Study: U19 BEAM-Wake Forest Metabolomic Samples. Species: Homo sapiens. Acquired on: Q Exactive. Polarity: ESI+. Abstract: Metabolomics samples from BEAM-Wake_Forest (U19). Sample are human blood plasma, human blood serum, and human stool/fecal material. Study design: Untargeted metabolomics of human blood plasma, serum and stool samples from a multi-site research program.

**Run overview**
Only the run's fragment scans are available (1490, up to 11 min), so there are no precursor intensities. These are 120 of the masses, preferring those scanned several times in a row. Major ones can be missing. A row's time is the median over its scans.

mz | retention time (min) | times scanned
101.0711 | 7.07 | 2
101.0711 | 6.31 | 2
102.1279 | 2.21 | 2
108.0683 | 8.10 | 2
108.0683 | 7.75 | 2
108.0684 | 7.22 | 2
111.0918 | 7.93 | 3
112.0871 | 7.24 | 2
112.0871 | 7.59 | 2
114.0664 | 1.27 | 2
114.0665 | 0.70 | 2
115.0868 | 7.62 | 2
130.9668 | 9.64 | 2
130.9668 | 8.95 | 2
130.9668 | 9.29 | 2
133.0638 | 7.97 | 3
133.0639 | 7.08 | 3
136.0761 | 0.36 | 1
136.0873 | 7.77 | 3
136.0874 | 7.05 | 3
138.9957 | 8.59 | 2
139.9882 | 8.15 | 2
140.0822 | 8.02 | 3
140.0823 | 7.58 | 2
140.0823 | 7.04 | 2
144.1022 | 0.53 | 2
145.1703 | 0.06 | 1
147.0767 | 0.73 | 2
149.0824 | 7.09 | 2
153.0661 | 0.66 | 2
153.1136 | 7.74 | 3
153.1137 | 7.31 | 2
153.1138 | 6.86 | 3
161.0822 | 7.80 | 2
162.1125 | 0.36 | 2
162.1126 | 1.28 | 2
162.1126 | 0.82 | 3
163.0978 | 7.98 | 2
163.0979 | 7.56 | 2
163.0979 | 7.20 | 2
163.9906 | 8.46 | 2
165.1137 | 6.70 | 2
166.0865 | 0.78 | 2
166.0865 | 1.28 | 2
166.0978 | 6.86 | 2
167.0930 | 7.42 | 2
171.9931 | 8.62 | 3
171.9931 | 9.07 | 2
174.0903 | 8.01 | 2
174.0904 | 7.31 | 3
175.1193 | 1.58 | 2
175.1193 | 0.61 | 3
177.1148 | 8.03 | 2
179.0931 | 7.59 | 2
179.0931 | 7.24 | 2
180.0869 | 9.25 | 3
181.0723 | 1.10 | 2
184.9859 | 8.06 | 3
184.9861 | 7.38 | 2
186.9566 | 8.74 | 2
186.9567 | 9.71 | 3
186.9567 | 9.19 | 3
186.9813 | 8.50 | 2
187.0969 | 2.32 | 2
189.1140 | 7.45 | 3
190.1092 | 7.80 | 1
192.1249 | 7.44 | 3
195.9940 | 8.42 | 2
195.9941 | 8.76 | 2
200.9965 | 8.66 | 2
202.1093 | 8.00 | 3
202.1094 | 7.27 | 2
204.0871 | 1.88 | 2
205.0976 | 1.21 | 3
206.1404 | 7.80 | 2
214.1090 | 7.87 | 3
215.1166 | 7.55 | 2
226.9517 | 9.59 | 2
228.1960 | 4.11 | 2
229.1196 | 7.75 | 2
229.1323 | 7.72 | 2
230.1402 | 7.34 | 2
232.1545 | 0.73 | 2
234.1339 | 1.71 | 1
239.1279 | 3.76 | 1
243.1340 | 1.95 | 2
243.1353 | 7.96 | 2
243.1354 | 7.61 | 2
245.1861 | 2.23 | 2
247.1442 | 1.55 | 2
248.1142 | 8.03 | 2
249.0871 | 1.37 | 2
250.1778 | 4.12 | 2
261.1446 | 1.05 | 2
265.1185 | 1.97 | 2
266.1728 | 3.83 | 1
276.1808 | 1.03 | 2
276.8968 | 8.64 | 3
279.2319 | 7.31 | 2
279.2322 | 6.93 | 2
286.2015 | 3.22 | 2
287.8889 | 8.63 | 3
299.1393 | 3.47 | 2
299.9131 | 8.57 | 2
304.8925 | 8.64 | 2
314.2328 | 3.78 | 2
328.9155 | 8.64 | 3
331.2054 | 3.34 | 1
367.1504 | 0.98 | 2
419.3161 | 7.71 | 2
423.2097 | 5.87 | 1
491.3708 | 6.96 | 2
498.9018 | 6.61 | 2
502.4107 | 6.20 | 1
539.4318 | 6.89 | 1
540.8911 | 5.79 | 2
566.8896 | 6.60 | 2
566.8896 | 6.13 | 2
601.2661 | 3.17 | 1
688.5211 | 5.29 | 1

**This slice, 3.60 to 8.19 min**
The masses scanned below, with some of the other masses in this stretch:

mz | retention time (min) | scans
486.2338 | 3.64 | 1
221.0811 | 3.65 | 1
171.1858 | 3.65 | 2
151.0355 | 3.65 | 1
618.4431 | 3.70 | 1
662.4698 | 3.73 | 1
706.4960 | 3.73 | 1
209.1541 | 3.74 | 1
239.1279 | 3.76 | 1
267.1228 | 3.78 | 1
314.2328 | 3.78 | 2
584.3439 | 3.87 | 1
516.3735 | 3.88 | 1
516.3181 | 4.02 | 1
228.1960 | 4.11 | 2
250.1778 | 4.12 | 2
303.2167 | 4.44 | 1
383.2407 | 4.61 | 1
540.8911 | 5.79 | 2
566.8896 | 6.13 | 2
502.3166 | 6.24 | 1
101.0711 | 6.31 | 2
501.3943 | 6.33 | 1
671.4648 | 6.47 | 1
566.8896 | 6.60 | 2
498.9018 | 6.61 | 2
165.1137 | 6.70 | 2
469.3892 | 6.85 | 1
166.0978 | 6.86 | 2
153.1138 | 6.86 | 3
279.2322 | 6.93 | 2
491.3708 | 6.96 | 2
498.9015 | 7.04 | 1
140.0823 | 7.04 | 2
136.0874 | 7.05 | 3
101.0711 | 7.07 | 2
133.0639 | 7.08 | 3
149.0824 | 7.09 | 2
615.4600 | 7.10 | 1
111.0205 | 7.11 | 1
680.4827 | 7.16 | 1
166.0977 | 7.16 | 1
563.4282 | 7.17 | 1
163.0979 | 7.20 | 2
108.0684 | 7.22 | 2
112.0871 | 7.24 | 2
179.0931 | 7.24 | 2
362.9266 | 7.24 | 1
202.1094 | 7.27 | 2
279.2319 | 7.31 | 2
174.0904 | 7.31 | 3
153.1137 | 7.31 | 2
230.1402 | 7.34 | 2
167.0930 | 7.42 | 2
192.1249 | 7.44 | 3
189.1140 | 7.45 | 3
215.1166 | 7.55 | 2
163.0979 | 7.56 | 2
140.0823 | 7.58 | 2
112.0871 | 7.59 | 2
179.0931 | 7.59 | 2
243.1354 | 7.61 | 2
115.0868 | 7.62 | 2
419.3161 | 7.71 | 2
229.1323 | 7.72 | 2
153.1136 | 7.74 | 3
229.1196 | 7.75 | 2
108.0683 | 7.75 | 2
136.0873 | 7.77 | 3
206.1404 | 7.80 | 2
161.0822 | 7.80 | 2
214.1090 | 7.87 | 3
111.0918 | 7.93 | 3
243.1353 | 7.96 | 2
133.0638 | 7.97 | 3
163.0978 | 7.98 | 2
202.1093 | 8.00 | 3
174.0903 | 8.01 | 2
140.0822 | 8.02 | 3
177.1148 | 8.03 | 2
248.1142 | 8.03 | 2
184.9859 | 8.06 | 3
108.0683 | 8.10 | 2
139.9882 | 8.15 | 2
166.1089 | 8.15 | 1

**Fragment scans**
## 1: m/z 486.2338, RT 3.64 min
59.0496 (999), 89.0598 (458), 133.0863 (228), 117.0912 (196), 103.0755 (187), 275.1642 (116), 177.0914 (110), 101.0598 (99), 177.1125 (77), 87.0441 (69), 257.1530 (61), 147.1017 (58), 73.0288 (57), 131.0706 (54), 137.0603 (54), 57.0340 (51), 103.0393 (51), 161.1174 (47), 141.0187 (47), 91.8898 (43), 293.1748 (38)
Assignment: C23H36NO10+; most likely C23H32O10 as [M+NH4]+. No structure assigned. A better scan would help confirm this.
Peaks: 275.1642 C17H23O3+; 177.1125 C8H17O4+; 177.0914 C11H13O2+; 161.1174 C8H17O3+; 147.1017 C7H15O3+; 141.0187 C6H5O4+; 137.0603 C8H9O2+; 133.0863 C6H13O3+; 131.0706 C6H11O3+; 117.0912 C6H13O2+; 103.0755 C5H11O2+; 103.0393 C4H7O3+; 101.0598 C5H9O2+; 89.0598 C4H9O2+; 87.0441 C4H7O2+; 73.0288 C3H5O2+; 59.0496 C3H7O+; 57.0340 C3H5O+

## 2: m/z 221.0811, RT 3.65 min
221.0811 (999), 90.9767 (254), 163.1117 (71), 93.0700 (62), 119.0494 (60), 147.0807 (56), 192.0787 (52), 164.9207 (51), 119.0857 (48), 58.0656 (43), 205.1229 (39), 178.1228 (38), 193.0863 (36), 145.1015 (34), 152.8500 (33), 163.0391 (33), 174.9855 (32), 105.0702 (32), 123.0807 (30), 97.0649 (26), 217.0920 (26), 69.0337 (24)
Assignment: Tentative composition C12H13O4+.

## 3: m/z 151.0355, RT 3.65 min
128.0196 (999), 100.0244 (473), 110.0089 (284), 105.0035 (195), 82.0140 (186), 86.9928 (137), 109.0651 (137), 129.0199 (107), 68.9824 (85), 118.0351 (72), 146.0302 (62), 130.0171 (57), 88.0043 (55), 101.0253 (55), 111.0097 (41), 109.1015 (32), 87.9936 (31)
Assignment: Reads as magnesium adduct ion (MgC5H7N2O2+).

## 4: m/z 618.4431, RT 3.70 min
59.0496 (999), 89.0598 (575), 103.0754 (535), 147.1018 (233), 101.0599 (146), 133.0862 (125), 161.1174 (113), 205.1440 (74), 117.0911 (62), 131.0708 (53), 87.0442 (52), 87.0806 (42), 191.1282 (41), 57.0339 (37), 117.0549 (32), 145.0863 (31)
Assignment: C29H64NO12+; most likely C29H60O12 as [M+NH4]+. No structure assigned.
Peaks: 205.1440 C10H21O4+; 191.1282 C9H19O4+; 161.1174 C8H17O3+; 147.1018 C7H15O3+; 133.0862 C6H13O3+; 131.0708 C6H11O3+; 117.0911 C6H13O2+; 103.0754 C5H11O2+; 101.0599 C5H9O2+; 89.0598 C4H9O2+; 87.0806 C5H11O+; 87.0442 C4H7O2+; 59.0496 C3H7O+
Ranked candidates for C29H60O12 [M+NH4]+: CCCCCCOCCOCCOCCOCCOCCOCCOCCOCCOCCOCCOCCOC 44%; not listed 56%

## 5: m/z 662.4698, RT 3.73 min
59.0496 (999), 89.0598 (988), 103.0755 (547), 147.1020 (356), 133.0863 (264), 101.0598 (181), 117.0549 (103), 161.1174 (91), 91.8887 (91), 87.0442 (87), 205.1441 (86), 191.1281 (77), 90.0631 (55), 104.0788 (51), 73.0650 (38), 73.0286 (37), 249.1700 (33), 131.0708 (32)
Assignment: Tentative composition C31H68NO13+. Class: Organooxygen compounds.
Peaks: 205.1441 C10H21O4+; 191.1281 C9H19O4+; 161.1174 C8H17O3+; 147.1020 C7H15O3+; 133.0863 C6H13O3+; 117.0549 C5H9O3+; 103.0755 C5H11O2+; 101.0598 C5H9O2+; 89.0598 C4H9O2+; 87.0442 C4H7O2+; 59.0496 C3H7O+
Ranked candidates for C31H64O13 [M+NH4]+: CCCCCCOCCOCCOCCOCCOCCOCCOCCOCCOCCOCCOCCOCCOC 49%; not listed 51%

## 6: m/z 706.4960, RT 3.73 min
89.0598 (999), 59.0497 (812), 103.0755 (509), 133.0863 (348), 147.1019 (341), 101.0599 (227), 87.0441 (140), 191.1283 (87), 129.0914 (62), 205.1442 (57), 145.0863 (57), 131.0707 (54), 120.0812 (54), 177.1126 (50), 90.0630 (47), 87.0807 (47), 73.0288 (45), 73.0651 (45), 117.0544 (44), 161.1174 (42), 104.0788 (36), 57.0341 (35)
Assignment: Tentative composition C33H72NO14+.
Peaks: 205.1442 C10H21O4+; 191.1283 C9H19O4+; 177.1126 C8H17O4+; 161.1174 C8H17O3+; 147.1019 C7H15O3+; 145.0863 C7H13O3+; 133.0863 C6H13O3+; 131.0707 C6H11O3+; 129.0914 C7H13O2+; 117.0544 C5H9O3+; 103.0755 C5H11O2+; 101.0599 C5H9O2+; 89.0598 C4H9O2+; 87.0807 C5H11O+; 87.0441 C4H7O2+; 73.0651 C4H9O+; 73.0288 C3H5O2+; 59.0497 C3H7O+
Ranked candidates for C33H68O14 [M+NH4]+: CCCCCCOCCOCCOCCOCCOCCOCCOCCOCCOCCOCCOCCOCCOCCOC (in silico) 12%; not listed 88%

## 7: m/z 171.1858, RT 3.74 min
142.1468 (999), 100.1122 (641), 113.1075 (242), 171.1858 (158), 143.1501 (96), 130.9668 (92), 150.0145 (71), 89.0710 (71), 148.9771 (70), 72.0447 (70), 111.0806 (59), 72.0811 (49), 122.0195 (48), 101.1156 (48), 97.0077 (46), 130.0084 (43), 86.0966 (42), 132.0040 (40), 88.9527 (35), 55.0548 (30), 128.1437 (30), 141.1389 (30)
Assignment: C10H23N2+; most likely C10H22N2 as [M+H]+. No structure assigned.
Peaks: 171.1858 C10H23N2+ (precursor); 113.1075 C6H13N2+; 100.1122 C6H14N+; 86.0966 C5H12N+; 72.0811 C4H10N+
Ranked candidates for C10H22N2 [M+H]+: N,N,N',N'-tetraethylethene-1,2-diamine, CCN(C=CN(CC)CC)CC 17%; not listed 83%

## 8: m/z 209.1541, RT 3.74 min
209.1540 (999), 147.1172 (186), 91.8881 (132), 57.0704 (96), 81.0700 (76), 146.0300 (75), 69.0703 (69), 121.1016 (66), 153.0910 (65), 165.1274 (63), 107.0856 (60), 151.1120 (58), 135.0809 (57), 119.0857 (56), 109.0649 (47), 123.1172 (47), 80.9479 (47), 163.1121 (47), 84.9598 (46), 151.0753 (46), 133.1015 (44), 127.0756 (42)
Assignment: C13H21O2+; most likely C13H20O2 as [M+H]+. No structure assigned.
Peaks: 209.1540 C13H21O2+ (precursor); 165.1274 C11H17O+; 163.1121 C11H15O+; 153.0910 C9H13O2+; 151.1120 C10H15O+; 151.0753 C9H11O2+; 147.1172 C11H15+; 135.0809 C9H11O+; 133.1015 C10H13+; 127.0756 C7H11O2+; 123.1172 C9H15+; 121.1016 C9H13+; 119.0857 C9H11+; 109.0649 C7H9O+; 107.0856 C8H11+; 81.0700 C6H9+; 69.0703 C5H9+; 57.0704 C4H9+
Ranked candidates for C13H20O2 [M+H]+: CC(=O)C=CC12OC1(C)CCCC2(C)C 19%; 8-(3-methylbut-2-enyl)-1,4-dioxaspiro[4.5]dec-6-ene, CC(C)=CCC1C=CC2(CC1)OCCO2 10%; 8-ethylidene-7,9,9-trimethyl-1,4-dioxaspiro[4.5]dec-6-ene, CC=C1C(C)=CC2(CC1(C)C)OCCO2 3%; not listed 68%

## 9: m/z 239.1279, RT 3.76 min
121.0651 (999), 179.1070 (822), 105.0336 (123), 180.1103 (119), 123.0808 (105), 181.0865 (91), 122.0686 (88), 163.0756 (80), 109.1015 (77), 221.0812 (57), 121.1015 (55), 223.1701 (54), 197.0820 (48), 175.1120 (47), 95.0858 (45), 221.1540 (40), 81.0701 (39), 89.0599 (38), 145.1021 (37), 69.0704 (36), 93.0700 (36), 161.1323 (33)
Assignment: C13H19O4+; most likely C13H18O4 as [M+H]+. No structure assigned.
Peaks: 197.0820 C10H13O4+; 181.0865 C10H13O3+; 179.1070 C11H15O2+; 175.1120 C12H15O+; 163.0756 C10H11O2+; 123.0808 C8H11O+; 121.1015 C9H13+; 121.0651 C8H9O+; 109.1015 C8H13+; 105.0336 C7H5O+; 95.0858 C7H11+

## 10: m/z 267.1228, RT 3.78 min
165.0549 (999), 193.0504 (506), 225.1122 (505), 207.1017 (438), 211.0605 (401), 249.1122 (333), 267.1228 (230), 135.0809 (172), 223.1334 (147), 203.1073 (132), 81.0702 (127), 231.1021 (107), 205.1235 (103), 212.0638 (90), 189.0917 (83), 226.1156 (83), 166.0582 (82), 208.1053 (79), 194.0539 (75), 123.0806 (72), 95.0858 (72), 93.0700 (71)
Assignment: The ion is C14H19O5+.
Peaks: 267.1228 C14H19O5+ (precursor); 249.1122 C14H17O4+; 231.1021 C14H15O3+; 225.1122 C12H17O4+; 223.1334 C13H19O3+; 211.0605 C10H11O5+; 207.1017 C12H15O3+; 205.1235 C13H17O2+; 203.1073 C13H15O2+; 193.0504 C10H9O4+; 189.0917 C12H13O2+; 165.0549 C9H9O3+; 135.0809 C9H11O+; 123.0806 C8H11O+; 95.0858 C7H11+; 93.0700 C7H9+; 81.0702 C6H9+

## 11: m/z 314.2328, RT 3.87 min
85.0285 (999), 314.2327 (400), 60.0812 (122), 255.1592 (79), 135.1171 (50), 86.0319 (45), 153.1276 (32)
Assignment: CAR 10:1, C17H32NO4, [M]+ (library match). The chain is known only by its carbons and double bonds. Class: acylcarnitine.
Peaks: 314.2327 C17H32NO4+ (precursor); 255.1592 C14H23O4+; 153.1276 C10H17O+; 135.1171 C10H15+; 85.0285 C4H5O2+; 60.0812 C3H10N+

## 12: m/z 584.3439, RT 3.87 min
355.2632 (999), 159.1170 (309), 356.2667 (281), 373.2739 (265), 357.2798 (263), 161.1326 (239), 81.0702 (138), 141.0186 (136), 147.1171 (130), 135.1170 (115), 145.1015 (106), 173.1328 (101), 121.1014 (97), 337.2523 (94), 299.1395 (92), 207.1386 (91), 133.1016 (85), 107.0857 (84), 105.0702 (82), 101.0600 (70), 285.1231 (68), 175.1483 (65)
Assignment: C30H50NO10+; most likely C30H46O10 as [M+NH4]+. No structure assigned. Class: Steroids and steroid derivatives.
Peaks: 373.2739 C24H37O3+; 357.2798 C24H37O2+; 355.2632 C24H35O2+; 207.1386 C13H19O2+; 175.1483 C13H19+; 173.1328 C13H17+; 161.1326 C12H17+; 159.1170 C12H15+; 147.1171 C11H15+; 145.1015 C11H13+; 141.0186 C6H5O4+; 135.1170 C10H15+; 133.1016 C10H13+; 121.1014 C9H13+; 107.0857 C8H11+; 105.0702 C8H9+; 101.0600 C5H9O2+; 81.0702 C6H9+

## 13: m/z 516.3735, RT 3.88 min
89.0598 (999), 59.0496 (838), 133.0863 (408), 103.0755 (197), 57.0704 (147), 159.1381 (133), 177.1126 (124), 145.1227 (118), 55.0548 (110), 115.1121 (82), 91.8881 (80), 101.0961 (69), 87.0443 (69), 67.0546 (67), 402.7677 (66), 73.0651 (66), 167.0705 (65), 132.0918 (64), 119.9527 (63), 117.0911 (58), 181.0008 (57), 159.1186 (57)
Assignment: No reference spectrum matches. Formula: undetermined. Low-mass fragments fit 167.0705 C9H11O3+, 159.1381 C9H19O2+, 145.1227 C8H17O2+, 133.0863 C6H13O3+, 117.0911 C6H13O2+, 115.1121 C7H15O+, 103.0755 C5H11O2+, 101.0961 C6H13O+, 89.0598 C4H9O2+, 87.0443 C4H7O2+, 73.0651 C4H9O+, 67.0546 C5H7+, 59.0496 C3H7O+, 57.0704 C4H9+, 55.0548 C4H7+. Possible markers: 133.0863 (polyethylene glycol unit), 89.0598 (polyethylene glycol unit).

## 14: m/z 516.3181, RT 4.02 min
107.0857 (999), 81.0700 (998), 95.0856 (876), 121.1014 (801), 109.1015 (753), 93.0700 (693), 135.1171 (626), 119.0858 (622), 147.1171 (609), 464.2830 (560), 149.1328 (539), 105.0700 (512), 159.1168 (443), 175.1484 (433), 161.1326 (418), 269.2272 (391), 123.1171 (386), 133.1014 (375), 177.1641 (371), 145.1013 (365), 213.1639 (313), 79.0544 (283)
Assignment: C26H46NO9+; most likely C26H42O9 as [M+NH4]+. No structure assigned.
Peaks: 269.2272 C20H29+; 213.1639 C16H21+; 177.1641 C13H21+; 175.1484 C13H19+; 161.1326 C12H17+; 159.1168 C12H15+; 149.1328 C11H17+; 147.1171 C11H15+; 145.1013 C11H13+; 135.1171 C10H15+; 133.1014 C10H13+; 123.1171 C9H15+; 121.1014 C9H13+; 119.0858 C9H11+; 109.1015 C8H13+; 107.0857 C8H11+; 105.0700 C8H9+; 95.0856 C7H11+; 93.0700 C7H9+; 81.0700 C6H9+; 79.0544 C6H7+

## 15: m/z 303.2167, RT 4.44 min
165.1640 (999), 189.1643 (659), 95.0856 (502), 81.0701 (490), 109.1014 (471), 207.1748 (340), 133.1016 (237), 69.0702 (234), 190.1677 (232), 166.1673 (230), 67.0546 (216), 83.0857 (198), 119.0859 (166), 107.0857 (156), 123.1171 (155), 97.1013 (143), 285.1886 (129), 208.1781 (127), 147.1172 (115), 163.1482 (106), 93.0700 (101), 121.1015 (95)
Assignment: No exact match. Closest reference: Nephromopsic acid, CCCCCCCCCCCCCC1OC(=O)C(C)C1C(=O)O ([M+CH3OH+H]+ 359.2792), shifted by -56.0626 (-C4H8). Formula C15H26O4, [M+CH3OH+H]+. The formula is firmer than the structure.
Peaks: 207.1748 C14H23O+; 189.1643 C14H21+; 165.1640 C12H21+; 147.1172 C11H15+; 133.1016 C10H13+; 123.1171 C9H15+; 121.1015 C9H13+; 119.0859 C9H11+; 109.1014 C8H13+; 107.0857 C8H11+; 97.1013 C7H13+; 95.0856 C7H11+; 93.0700 C7H9+; 83.0857 C6H11+; 81.0701 C6H9+; 69.0702 C5H9+; 67.0546 C5H7+

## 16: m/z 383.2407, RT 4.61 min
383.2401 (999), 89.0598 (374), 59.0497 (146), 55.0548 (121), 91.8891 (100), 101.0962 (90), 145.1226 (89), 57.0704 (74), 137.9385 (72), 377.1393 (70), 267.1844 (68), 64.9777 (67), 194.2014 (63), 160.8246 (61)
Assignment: Tentative composition C19H36NaO6+. Another ion of the same compound would help confirm this.
Peaks: 383.2401 C19H36NaO6+ (precursor); 145.1226 C8H17O2+; 101.0962 C6H13O+; 89.0598 C4H9O2+; 59.0497 C3H7O+; 57.0704 C4H9+; 55.0548 C4H7+

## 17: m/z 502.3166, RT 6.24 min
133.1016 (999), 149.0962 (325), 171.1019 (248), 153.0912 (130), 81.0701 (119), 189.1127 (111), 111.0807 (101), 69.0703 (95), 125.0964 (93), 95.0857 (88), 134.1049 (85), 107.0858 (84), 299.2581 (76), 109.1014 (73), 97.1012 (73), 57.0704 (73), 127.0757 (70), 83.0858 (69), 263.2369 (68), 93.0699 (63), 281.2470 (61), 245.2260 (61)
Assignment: The ion is C29H44NO6+.
Peaks: 299.2581 C18H35O3+; 281.2470 C18H33O2+; 263.2369 C18H31O+; 245.2260 C18H29+; 189.1127 C9H17O4+; 171.1019 C9H15O3+; 153.0912 C9H13O2+; 149.0962 C10H13O+; 133.1016 C10H13+; 127.0757 C7H11O2+; 125.0964 C8H13O+; 111.0807 C7H11O+; 109.1014 C8H13+; 107.0858 C8H11+; 97.1012 C7H13+; 95.0857 C7H11+; 93.0699 C7H9+; 83.0858 C6H11+; 81.0701 C6H9+; 69.0703 C5H9+; 57.0704 C4H9+

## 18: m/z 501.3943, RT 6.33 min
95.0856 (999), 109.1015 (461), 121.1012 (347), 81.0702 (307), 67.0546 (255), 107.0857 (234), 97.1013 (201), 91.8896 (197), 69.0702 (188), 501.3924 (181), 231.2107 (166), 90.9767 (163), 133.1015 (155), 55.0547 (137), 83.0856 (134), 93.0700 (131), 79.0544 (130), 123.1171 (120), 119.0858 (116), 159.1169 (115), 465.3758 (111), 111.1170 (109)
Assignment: The ion is C32H53O4+.
Peaks: 501.3924 C32H53O4+ (precursor); 231.2107 C17H27+; 159.1169 C12H15+; 133.1015 C10H13+; 123.1171 C9H15+; 121.1012 C9H13+; 119.0858 C9H11+; 111.1170 C8H15+; 109.1015 C8H13+; 107.0857 C8H11+; 97.1013 C7H13+; 95.0856 C7H11+; 93.0700 C7H9+; 83.0856 C6H11+; 81.0702 C6H9+; 79.0544 C6H7+; 69.0702 C5H9+; 67.0546 C5H7+; 55.0547 C4H7+

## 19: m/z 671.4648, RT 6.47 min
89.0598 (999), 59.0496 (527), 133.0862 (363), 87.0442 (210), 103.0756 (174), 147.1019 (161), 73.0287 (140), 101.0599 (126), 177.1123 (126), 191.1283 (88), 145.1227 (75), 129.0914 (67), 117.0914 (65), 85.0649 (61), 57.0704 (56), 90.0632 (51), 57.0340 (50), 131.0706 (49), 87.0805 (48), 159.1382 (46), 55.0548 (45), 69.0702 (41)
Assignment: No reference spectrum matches. Candidate ion formulas, none certain: C37H68O8P+ 0.76. The first would be C37H67O8P as [M+H]+. Assuming C37H68O8P+: assigned ions: 191.1283 C9H19O4+, 159.1382 C9H19O2+, 147.1019 C7H15O3+, 145.1227 C8H17O2+, 131.0706 C6H11O3+, 129.0914 C7H13O2+, 117.0914 C6H13O2+, 103.0756 C5H11O2+, 101.0599 C5H9O2+, 87.0805 C5H11O+, 87.0442 C4H7O2+, 85.0649 C5H9O+, 73.0287 C3H5O2+, 69.0702 C5H9+, 59.0496 C3H7O+, 57.0704 C4H9+, 57.0340 C3H5O+, 55.0548 C4H7+.

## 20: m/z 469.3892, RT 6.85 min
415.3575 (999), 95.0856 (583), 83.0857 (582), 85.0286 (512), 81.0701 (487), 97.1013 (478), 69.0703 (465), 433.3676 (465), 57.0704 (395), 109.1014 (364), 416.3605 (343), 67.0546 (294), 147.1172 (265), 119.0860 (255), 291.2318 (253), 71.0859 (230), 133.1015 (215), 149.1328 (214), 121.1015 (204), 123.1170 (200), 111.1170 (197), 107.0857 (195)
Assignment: Tentative composition C28H53O5+. Another ion of the same compound would help confirm this.
Peaks: 433.3676 C28H49O3+; 415.3575 C28H47O2+; 149.1328 C11H17+; 147.1172 C11H15+; 133.1015 C10H13+; 123.1170 C9H15+; 121.1015 C9H13+; 119.0860 C9H11+; 111.1170 C8H15+; 109.1014 C8H13+; 107.0857 C8H11+; 97.1013 C7H13+; 95.0856 C7H11+; 85.0286 C4H5O2+; 83.0857 C6H11+; 81.0701 C6H9+; 71.0859 C5H11+; 69.0703 C5H9+; 67.0546 C5H7+; 57.0704 C4H9+

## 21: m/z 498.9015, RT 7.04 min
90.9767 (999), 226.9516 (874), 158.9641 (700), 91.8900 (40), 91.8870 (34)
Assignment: Reads as salt cluster ion.

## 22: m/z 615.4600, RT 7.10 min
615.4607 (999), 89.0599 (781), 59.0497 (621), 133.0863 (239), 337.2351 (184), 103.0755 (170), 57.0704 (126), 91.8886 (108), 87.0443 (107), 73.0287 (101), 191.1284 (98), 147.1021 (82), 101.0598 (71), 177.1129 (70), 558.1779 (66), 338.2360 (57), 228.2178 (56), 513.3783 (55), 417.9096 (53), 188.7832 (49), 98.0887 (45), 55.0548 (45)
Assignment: Tentative composition C36H64NaO6+. A better scan would help confirm this.
Peaks: 615.4607 C36H64NaO6+ (precursor); 337.2351 C18H34NaO4+; 191.1284 C9H19O4+; 147.1021 C7H15O3+; 103.0755 C5H11O2+; 101.0598 C5H9O2+; 87.0443 C4H7O2+; 73.0287 C3H5O2+; 59.0497 C3H7O+; 57.0704 C4H9+; 55.0548 C4H7+

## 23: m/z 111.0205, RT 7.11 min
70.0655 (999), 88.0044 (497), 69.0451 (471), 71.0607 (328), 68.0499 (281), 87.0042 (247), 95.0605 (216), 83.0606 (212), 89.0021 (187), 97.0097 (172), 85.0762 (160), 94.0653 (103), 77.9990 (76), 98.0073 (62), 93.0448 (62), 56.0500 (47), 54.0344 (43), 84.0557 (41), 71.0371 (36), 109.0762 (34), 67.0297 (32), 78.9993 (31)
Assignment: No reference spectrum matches. Formula: undetermined.

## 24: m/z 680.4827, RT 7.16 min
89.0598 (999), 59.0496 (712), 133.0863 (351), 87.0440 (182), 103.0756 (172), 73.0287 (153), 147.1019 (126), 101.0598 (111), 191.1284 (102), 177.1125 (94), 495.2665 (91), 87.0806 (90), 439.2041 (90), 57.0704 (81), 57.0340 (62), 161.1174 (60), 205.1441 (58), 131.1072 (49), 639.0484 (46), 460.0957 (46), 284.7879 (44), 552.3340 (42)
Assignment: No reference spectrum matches. Formula: undetermined. Low-mass fragments fit 161.1174 C8H17O3+, 147.1019 C7H15O3+, 133.0863 C6H13O3+, 103.0756 C5H11O2+, 101.0598 C5H9O2+, 89.0598 C4H9O2+, 87.0806 C5H11O+, 87.0440 C4H7O2+, 73.0287 C3H5O2+, 59.0496 C3H7O+, 57.0704 C4H9+, 57.0340 C3H5O+. Possible markers: 133.0863 (polyethylene glycol unit), 89.0598 (polyethylene glycol unit).

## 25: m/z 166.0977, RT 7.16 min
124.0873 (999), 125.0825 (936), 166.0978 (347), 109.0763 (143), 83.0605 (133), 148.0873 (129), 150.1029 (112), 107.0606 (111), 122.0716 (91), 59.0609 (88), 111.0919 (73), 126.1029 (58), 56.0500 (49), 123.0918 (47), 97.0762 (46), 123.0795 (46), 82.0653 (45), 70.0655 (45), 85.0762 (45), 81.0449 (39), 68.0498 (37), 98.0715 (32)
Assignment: C8H12N3O+; most likely C8H11N3O as [M+H]+. No structure assigned.
Peaks: 166.0978 C8H12N3O+ (precursor); 148.0873 C8H10N3+; 124.0873 C6H10N3+; 123.0918 C7H11N2+; 122.0716 C6H8N3+; 111.0919 C6H11N2+; 109.0763 C6H9N2+; 107.0606 C6H7N2+; 97.0762 C5H9N2+; 85.0762 C4H9N2+; 83.0605 C4H7N2+; 82.0653 C5H8N+; 70.0655 C4H8N+; 59.0609 C2H7N2+; 56.0500 C3H6N+
Ranked candidates for C8H11N3O [M+H]+: N-(2,5-dimethylpyrimidin-4-yl)acetamide, CC(=O)Nc1nc(C)ncc1C (in silico) 9%; CC(=O)Nc1cnc(C)nc1C (in silico) 4%; CC(=O)Nc1nc(C)cnc1C (in silico) 4%; not listed 83%

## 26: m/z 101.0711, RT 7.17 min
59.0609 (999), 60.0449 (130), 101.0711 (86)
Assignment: C4H9N2O+; most likely C4H8N2O as [M+H]+. No structure assigned. Class: Carboxylic acids and derivatives.
Peaks: 101.0711 C4H9N2O+ (precursor); 60.0449 C2H6NO+; 59.0609 C2H7N2+
Ranked candidates for C4H8N2O [M+H]+: N-(1-aminoethylidene)acetamide, CC(=O)N=C(C)N 20%; N-(methyliminomethyl)acetamide, CN=CNC(C)=O 5%; not listed 75%

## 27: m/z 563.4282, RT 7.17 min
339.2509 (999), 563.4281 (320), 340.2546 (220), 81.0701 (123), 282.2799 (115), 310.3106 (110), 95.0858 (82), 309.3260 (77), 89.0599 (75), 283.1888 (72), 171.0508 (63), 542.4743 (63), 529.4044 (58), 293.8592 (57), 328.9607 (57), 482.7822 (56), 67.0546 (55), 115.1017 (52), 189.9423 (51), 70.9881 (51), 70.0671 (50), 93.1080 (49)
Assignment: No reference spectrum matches. Formula: undetermined. Low-mass fragments fit 95.0858 C7H11+, 89.0599 C4H9O2+, 81.0701 C6H9+, 67.0546 C5H7+.

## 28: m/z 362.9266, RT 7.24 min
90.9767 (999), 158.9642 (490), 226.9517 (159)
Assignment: Reads as salt cluster ion.

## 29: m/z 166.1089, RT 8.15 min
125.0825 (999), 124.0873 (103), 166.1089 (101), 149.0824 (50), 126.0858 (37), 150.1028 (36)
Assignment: The ion is C7H12N5+.
Peaks: 166.1089 C7H12N5+ (precursor); 149.0824 C7H9N4+; 125.0825 C5H9N4+; 124.0873 C6H10N3+

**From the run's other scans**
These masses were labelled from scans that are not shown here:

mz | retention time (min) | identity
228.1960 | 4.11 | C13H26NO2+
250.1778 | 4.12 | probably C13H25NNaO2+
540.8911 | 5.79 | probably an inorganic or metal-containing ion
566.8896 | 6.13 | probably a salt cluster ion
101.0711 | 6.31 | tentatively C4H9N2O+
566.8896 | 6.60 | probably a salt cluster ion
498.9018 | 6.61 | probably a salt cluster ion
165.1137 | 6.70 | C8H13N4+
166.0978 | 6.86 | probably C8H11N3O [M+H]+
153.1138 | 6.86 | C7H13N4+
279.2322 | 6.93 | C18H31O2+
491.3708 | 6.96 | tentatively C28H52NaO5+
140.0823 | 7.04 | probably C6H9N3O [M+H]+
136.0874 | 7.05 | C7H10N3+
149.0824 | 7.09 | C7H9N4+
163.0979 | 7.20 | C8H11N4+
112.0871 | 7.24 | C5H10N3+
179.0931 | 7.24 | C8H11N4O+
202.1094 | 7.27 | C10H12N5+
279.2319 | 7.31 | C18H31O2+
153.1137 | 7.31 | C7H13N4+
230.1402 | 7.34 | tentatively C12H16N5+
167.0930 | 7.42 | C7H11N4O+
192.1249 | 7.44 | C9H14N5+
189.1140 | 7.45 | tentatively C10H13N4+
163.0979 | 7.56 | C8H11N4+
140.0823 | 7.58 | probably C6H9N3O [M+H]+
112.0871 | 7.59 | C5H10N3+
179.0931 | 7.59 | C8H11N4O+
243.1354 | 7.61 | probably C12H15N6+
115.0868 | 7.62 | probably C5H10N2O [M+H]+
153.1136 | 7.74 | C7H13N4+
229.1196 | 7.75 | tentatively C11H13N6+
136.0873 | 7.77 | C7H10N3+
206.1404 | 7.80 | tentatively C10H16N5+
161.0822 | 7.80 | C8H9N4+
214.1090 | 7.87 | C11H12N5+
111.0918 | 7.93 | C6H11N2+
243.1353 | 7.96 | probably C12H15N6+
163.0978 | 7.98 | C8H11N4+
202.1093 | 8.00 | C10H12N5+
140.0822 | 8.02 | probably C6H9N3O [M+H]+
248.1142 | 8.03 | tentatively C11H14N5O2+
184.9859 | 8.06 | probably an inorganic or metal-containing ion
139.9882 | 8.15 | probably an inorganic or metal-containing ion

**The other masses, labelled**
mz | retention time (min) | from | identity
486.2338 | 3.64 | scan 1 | probably C23H32O10 [M+NH4]+
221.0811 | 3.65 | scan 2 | tentatively C12H13O4+
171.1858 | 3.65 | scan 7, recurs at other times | probably C10H22N2 [M+H]+ (perhaps background, or a peak's tail)
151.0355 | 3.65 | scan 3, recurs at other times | probably a magnesium adduct ion (perhaps background, or a peak's tail)
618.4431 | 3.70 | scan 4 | probably C29H60O12 [M+NH4]+
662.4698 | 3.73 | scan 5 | tentatively C31H68NO13+
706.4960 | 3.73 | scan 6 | tentatively C33H72NO14+
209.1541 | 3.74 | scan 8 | probably C13H20O2 [M+H]+
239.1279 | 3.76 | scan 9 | probably C13H18O4 [M+H]+
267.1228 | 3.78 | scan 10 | C14H19O5+
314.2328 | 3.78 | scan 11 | putatively CAR 10:1, C17H32NO4 [M]+
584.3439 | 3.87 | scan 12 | probably C30H46O10 [M+NH4]+
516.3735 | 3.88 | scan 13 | unknown
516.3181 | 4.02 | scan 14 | probably C26H42O9 [M+NH4]+
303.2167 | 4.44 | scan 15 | probably C15H26O4 [M+CH3OH+H]+
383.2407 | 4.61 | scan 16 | tentatively C19H36NaO6+
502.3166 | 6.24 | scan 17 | C29H44NO6+
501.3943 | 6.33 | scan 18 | C32H53O4+
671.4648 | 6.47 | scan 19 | unknown
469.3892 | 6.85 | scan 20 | tentatively C28H53O5+
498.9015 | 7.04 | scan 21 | probably a salt cluster ion
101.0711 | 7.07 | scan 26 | probably C4H8N2O [M+H]+
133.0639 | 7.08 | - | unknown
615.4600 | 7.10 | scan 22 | tentatively C36H64NaO6+
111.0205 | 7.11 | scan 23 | unknown
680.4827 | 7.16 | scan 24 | unknown
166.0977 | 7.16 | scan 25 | probably C8H11N3O [M+H]+
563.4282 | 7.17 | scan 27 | unknown
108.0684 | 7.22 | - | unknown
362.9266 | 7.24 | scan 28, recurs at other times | probably a salt cluster ion (perhaps background, or a peak's tail)
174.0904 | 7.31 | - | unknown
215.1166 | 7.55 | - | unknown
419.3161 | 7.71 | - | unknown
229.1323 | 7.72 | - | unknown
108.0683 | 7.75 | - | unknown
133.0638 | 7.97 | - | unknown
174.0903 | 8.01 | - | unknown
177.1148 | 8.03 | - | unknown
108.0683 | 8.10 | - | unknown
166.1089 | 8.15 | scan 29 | C7H12N5+